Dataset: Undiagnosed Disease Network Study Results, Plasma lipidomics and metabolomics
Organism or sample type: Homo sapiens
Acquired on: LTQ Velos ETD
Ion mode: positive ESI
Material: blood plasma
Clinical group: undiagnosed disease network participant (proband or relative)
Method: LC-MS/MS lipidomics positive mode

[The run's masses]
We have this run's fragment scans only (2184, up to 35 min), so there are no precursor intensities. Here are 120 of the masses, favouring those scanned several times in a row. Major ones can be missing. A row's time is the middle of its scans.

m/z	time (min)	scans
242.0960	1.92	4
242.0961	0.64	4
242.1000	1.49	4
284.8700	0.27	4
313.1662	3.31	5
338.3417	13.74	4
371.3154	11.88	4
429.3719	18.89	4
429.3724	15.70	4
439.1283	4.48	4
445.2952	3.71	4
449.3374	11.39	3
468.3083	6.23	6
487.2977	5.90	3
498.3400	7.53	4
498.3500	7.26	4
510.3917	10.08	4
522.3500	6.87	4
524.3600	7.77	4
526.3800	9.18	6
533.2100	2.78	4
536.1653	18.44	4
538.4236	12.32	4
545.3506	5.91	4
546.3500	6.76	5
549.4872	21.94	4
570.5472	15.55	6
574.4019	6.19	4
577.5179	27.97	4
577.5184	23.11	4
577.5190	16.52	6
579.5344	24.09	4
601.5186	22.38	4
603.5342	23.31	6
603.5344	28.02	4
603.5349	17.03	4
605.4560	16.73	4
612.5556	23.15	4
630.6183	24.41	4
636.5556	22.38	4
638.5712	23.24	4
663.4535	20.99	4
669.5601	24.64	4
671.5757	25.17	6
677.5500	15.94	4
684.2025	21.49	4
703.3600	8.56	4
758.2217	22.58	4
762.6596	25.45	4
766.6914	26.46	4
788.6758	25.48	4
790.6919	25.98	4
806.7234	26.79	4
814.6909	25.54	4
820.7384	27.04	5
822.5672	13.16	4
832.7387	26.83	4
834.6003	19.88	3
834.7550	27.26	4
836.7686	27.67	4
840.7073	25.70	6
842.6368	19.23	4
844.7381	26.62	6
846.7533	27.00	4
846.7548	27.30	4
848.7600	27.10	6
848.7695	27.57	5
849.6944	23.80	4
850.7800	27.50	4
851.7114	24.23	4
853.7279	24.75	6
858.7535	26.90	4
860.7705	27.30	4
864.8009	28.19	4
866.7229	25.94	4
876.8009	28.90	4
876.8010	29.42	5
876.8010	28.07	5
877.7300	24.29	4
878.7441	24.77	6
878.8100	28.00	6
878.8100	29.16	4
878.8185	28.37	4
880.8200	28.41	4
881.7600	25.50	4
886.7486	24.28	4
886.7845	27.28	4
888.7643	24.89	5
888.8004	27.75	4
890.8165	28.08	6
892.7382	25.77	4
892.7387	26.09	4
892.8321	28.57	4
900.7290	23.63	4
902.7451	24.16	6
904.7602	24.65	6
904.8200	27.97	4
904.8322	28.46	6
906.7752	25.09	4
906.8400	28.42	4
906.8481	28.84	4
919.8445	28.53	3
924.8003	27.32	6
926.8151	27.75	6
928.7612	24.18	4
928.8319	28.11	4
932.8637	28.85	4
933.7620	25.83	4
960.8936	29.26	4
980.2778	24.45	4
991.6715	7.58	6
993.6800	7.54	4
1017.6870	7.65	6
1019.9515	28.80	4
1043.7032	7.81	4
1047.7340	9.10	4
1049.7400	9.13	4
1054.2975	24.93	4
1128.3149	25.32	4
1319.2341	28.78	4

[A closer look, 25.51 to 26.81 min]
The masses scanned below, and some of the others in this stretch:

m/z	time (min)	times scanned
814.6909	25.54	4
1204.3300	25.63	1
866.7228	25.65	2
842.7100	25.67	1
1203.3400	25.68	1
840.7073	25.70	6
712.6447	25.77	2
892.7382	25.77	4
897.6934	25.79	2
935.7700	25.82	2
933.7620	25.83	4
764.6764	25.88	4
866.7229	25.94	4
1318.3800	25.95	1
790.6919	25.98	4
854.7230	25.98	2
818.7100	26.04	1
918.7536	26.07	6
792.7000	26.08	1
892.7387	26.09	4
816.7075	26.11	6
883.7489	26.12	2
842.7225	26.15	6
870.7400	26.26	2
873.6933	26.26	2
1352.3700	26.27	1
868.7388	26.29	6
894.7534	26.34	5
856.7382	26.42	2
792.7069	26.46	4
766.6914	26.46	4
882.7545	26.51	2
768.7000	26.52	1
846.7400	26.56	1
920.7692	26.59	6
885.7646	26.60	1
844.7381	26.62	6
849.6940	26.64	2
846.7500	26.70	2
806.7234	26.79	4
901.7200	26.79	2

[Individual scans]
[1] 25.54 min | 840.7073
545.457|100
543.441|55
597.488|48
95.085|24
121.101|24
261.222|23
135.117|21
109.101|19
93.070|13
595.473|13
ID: [M+NH4]+ of TG 50:6, C53H90O6 (rule-based lipid annotation).
Peaks:
  597.488 = C39H65O4+
  595.473 = C39H63O4+
  545.457 = C35H61O4+
  543.441 = C35H59O4+
  261.222 = C18H29O+
  135.117 = C10H15+
  121.101 = C9H13+
  109.101 = C8H13+
  95.085 = C7H11+
  93.070 = C7H9+

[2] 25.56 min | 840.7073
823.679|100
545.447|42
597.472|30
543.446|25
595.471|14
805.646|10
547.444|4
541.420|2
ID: Likely formula C53H90O6 ([M+NH4]+, ion C53H94NO6+).
Peaks:
  823.679 = C53H91O6+
  595.471 = C39H63O4+

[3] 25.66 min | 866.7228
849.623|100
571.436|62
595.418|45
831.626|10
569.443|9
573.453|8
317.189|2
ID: Ion formula C55H96NO6+; adduct and structure open. A better scan would help confirm this. Some main peaks are unassigned, so the spectrum may be mixed.

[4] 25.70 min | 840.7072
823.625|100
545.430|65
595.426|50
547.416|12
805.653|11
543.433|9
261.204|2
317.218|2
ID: Best ion formula, uncertain: C53H94NO6+. Some main peaks are unassigned, so the spectrum may be mixed.

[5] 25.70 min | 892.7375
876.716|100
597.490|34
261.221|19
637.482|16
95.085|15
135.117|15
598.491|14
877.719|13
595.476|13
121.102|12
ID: Lipid: TG 54:8 (C57H94O6, [M+NH4]+). Sum composition; the individual chains are not resolved.
Peaks:
  637.482 = C41H65O5+
  597.490 = C39H65O4+
  261.221 = C18H29O+
  135.117 = C10H15+
  121.102 = C9H13+
  95.085 = C7H11+

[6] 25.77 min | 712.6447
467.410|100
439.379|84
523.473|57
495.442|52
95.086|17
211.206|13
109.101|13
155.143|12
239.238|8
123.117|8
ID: [M+NH4]+ of TG 40:0, C43H82O6 (rule-based lipid annotation).
Peaks:
  523.473 = C33H63O4+
  495.442 = C31H59O4+
  467.410 = C29H55O4+
  439.379 = C27H51O4+
  239.238 = C16H31O+
  211.206 = C14H27O+
  155.143 = C10H19O+
  123.117 = C9H15+
  109.101 = C8H13+
  95.086 = C7H11+

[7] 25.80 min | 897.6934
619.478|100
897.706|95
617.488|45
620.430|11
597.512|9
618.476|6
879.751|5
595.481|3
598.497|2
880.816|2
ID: Appears at about the same time as scan 5, and together they fit one molecule, C57H94O6, as [M+NH4]+ there and [M+Na]+ here. That would make the ion C57H94NaO6+.

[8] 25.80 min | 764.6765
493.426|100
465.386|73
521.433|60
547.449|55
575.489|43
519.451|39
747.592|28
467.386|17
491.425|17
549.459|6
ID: Ion formula C47H90NO6+; adduct and structure open. Some main peaks are unassigned, so the spectrum may be mixed.

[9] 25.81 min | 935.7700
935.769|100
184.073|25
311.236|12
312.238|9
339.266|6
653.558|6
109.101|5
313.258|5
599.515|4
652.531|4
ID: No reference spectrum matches. Formula: undetermined. Low-mass fragments fit 109.101 C8H13+.

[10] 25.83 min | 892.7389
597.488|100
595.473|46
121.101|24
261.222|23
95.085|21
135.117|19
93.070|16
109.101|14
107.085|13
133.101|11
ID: [M+NH4]+ of TG 54:8, C57H94O6 (rule-based lipid annotation).
Peaks:
  597.488 = C39H65O4+
  595.473 = C39H63O4+
  261.222 = C18H29O+
  135.117 = C10H15+
  133.101 = C10H13+
  121.101 = C9H13+
  109.101 = C8H13+
  107.085 = C8H11+
  95.085 = C7H11+
  93.070 = C7H9+

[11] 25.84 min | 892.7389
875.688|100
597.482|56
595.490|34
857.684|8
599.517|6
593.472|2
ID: Best ion formula, uncertain: C57H98NO6+. Some main peaks are unassigned, so the spectrum may be mixed.

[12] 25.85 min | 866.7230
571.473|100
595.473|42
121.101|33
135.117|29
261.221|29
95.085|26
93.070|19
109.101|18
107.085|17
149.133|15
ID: [M+NH4]+ of TG 52:7, C55H92O6 (rule-based lipid annotation).
Peaks:
  595.473 = C39H63O4+
  571.473 = C37H63O4+
  261.221 = C18H29O+
  149.133 = C11H17+
  135.117 = C10H15+
  121.101 = C9H13+
  109.101 = C8H13+
  107.085 = C8H11+
  95.085 = C7H11+
  93.070 = C7H9+

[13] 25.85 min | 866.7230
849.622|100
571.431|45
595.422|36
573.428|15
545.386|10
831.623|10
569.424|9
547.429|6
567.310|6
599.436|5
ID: Best ion formula, uncertain: C55H96NO6+. Some main peaks are unassigned, so the spectrum may be mixed.

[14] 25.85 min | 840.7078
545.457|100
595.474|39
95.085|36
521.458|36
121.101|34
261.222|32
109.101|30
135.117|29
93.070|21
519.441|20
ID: Lipid: TG 50:6 (C53H90O6, [M+NH4]+). Only the total of carbons and double bonds is known.
Peaks:
  595.474 = C39H63O4+
  545.457 = C35H61O4+
  521.458 = C33H61O4+
  519.441 = C33H59O4+
  261.222 = C18H29O+
  135.117 = C10H15+
  121.101 = C9H13+
  109.101 = C8H13+
  95.085 = C7H11+
  93.070 = C7H9+

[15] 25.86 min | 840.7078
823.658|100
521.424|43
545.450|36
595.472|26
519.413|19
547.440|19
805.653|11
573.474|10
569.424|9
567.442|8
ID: Best ion formula, uncertain: C53H94NO6+. Some main peaks are unassigned, so the spectrum may be mixed.

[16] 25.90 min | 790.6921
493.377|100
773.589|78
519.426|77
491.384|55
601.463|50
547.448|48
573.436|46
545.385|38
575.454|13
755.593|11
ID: Best ion formula, uncertain: C49H92NO6+. Some main peaks are unassigned, so the spectrum may be mixed.

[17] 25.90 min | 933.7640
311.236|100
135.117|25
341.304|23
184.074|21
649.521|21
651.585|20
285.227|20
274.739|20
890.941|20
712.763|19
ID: Best ion formula, uncertain: C59H101N2O6+. This ion alone may not settle the call.
Peaks:
  649.521 = C43H69O4+
  341.304 = C21H41O3+
  311.236 = C22H31O+
  135.117 = C10H15+

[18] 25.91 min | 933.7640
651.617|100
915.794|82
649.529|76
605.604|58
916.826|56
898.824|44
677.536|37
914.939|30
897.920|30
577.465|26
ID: Best ion formula, uncertain: C59H101N2O6+. This ion alone may not settle the call.

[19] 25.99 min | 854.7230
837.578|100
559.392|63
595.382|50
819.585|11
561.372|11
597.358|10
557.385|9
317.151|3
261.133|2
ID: Ion formula C54H96NO6+; adduct and structure open. A better scan would help confirm this. Some main peaks are unassigned, so the spectrum may be mixed.

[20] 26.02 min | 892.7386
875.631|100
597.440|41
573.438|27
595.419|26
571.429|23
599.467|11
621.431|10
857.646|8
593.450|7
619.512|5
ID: Best ion formula, uncertain: C57H98NO6+.

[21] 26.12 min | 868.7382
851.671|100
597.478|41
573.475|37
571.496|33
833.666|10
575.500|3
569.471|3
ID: Best ion formula, uncertain: C55H98NO6+. A better scan would help confirm this.
Peaks:
  597.478 = C38H63NO4+•
  573.475 = C36H63NO4+•

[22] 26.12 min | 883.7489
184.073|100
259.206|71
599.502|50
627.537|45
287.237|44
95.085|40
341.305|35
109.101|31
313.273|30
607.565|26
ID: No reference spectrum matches. Formula: undetermined. Low-mass fragments fit 109.101 C8H13+, 95.085 C7H11+.

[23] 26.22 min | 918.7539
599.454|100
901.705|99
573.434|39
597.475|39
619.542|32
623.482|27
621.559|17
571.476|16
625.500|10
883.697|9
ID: Ion formula C59H100NO6+; adduct and structure open.

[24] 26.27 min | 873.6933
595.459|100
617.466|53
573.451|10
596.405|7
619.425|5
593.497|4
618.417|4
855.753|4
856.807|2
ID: Ion formula C55H94NaO6+; adduct and structure open. A better scan would help confirm this. Some main peaks are unassigned, so the spectrum may be mixed.

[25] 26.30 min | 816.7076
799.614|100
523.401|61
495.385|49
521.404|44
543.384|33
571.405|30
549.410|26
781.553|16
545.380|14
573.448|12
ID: Best ion formula, uncertain: C51H94NO6+. Some main peaks are unassigned, so the spectrum may be mixed.

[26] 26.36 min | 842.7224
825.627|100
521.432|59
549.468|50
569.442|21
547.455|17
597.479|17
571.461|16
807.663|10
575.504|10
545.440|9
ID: Best ion formula, uncertain: C53H96NO6+. Some main peaks are unassigned, so the spectrum may be mixed.

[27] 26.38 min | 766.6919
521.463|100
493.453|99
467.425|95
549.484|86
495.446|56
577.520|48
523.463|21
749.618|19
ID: Ion formula C47H92NO6+; adduct and structure open.

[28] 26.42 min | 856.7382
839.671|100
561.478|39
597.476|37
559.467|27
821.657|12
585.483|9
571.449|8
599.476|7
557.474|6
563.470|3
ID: Best ion formula, uncertain: C54H98NO6+. Some main peaks are unassigned, so the spectrum may be mixed.

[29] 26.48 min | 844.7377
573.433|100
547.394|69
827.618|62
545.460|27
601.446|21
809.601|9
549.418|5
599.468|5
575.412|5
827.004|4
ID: Best ion formula, uncertain: C53H98NO6+. Some main peaks are unassigned, so the spectrum may be mixed.

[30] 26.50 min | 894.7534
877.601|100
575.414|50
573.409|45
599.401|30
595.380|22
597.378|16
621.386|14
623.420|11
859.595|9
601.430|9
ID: Best ion formula, uncertain: C57H100NO6+. Some main peaks are unassigned, so the spectrum may be mixed.

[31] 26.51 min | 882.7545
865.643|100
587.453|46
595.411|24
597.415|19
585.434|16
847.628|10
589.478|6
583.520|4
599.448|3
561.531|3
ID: Best ion formula, uncertain: C56H100NO6+. Some main peaks are unassigned, so the spectrum may be mixed.

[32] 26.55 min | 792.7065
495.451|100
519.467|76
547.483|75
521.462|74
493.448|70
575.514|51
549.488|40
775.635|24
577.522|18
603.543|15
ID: Ion formula C49H94NO6+; adduct and structure open.
Peaks:
  549.488 = C35H65O4+
  519.467 = C33H61NO3+•

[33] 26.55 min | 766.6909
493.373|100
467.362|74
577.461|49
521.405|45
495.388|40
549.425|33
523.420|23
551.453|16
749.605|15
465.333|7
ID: Ion formula C47H92NO6+; adduct and structure open. A better scan would help confirm this. Some main peaks are unassigned, so the spectrum may be mixed.

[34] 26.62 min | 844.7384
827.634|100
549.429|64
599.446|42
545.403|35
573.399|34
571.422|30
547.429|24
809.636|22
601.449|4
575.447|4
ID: Best ion formula, uncertain: C53H98NO6+. Some main peaks are unassigned, so the spectrum may be mixed.

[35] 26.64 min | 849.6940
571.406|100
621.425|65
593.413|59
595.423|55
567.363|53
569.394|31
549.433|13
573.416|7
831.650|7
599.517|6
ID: Ion formula C53H94NaO6+; adduct and structure open. A better scan would help confirm this.

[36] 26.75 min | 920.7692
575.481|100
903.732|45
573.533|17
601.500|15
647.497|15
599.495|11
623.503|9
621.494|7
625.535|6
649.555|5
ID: Best ion formula, uncertain: C59H102NO6+.
Peaks:
  649.555 = C44H73O3+
  623.503 = C41H67O4+
  601.500 = C42H65O2+
  575.481 = C40H63O2+

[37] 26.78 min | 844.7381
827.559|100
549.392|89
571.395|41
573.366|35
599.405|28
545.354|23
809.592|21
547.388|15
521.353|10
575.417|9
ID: Best ion formula, uncertain: C53H98NO6+. A better scan would help confirm this. Some main peaks are unassigned, so the spectrum may be mixed.

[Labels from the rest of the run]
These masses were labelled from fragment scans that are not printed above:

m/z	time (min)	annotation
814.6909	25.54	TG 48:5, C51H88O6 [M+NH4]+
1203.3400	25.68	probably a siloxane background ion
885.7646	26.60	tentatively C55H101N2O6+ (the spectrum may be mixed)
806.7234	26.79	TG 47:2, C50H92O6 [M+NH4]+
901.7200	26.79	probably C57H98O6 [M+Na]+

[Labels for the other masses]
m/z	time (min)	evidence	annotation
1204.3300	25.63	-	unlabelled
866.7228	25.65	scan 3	probably C55H96NO6+ (the spectrum may be mixed)
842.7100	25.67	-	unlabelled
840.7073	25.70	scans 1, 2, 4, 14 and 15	TG 50:6, C53H90O6 [M+NH4]+
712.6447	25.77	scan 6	TG 40:0, C43H82O6 [M+NH4]+
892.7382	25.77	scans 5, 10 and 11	TG 54:8, C57H94O6 [M+NH4]+
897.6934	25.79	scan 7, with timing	probably [M+Na]+ of the molecule that gives 892.7382 (TG 54:8)
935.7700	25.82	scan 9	unlabelled
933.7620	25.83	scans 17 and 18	tentatively C59H101N2O6+
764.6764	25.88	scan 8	probably C47H90NO6+ (the spectrum may be mixed)
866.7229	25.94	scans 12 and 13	TG 52:7, C55H92O6 [M+NH4]+
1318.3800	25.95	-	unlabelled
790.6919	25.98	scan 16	tentatively C49H92NO6+ (the spectrum may be mixed)
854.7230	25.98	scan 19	probably C54H96NO6+ (the spectrum may be mixed)
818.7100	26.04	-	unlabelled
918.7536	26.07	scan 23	probably C59H100NO6+
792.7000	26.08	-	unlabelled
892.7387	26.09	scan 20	tentatively C57H98NO6+
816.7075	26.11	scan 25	tentatively C51H94NO6+ (the spectrum may be mixed)
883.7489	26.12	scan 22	unlabelled
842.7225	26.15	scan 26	tentatively C53H96NO6+ (the spectrum may be mixed)
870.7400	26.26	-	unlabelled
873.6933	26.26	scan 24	probably C55H94NaO6+ (the spectrum may be mixed)
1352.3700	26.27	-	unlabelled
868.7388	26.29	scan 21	tentatively C55H98NO6+
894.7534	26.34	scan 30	tentatively C57H100NO6+ (the spectrum may be mixed)
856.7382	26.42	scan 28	tentatively C54H98NO6+ (the spectrum may be mixed)
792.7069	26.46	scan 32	C49H94NO6+
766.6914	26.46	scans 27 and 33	probably C47H92NO6+
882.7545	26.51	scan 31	tentatively C56H100NO6+ (the spectrum may be mixed)
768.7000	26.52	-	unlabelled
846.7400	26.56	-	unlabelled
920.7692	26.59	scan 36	tentatively C59H102NO6+
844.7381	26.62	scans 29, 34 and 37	tentatively C53H98NO6+ (the spectrum may be mixed)
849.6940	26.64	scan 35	probably C53H94NaO6+
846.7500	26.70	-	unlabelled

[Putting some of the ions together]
- At 25.77 min, 2 masses probably come from one molecule, TG 54:8 (C57H94O6): 892.7382 [M+NH4]+ and 897.6934 [M+Na]+.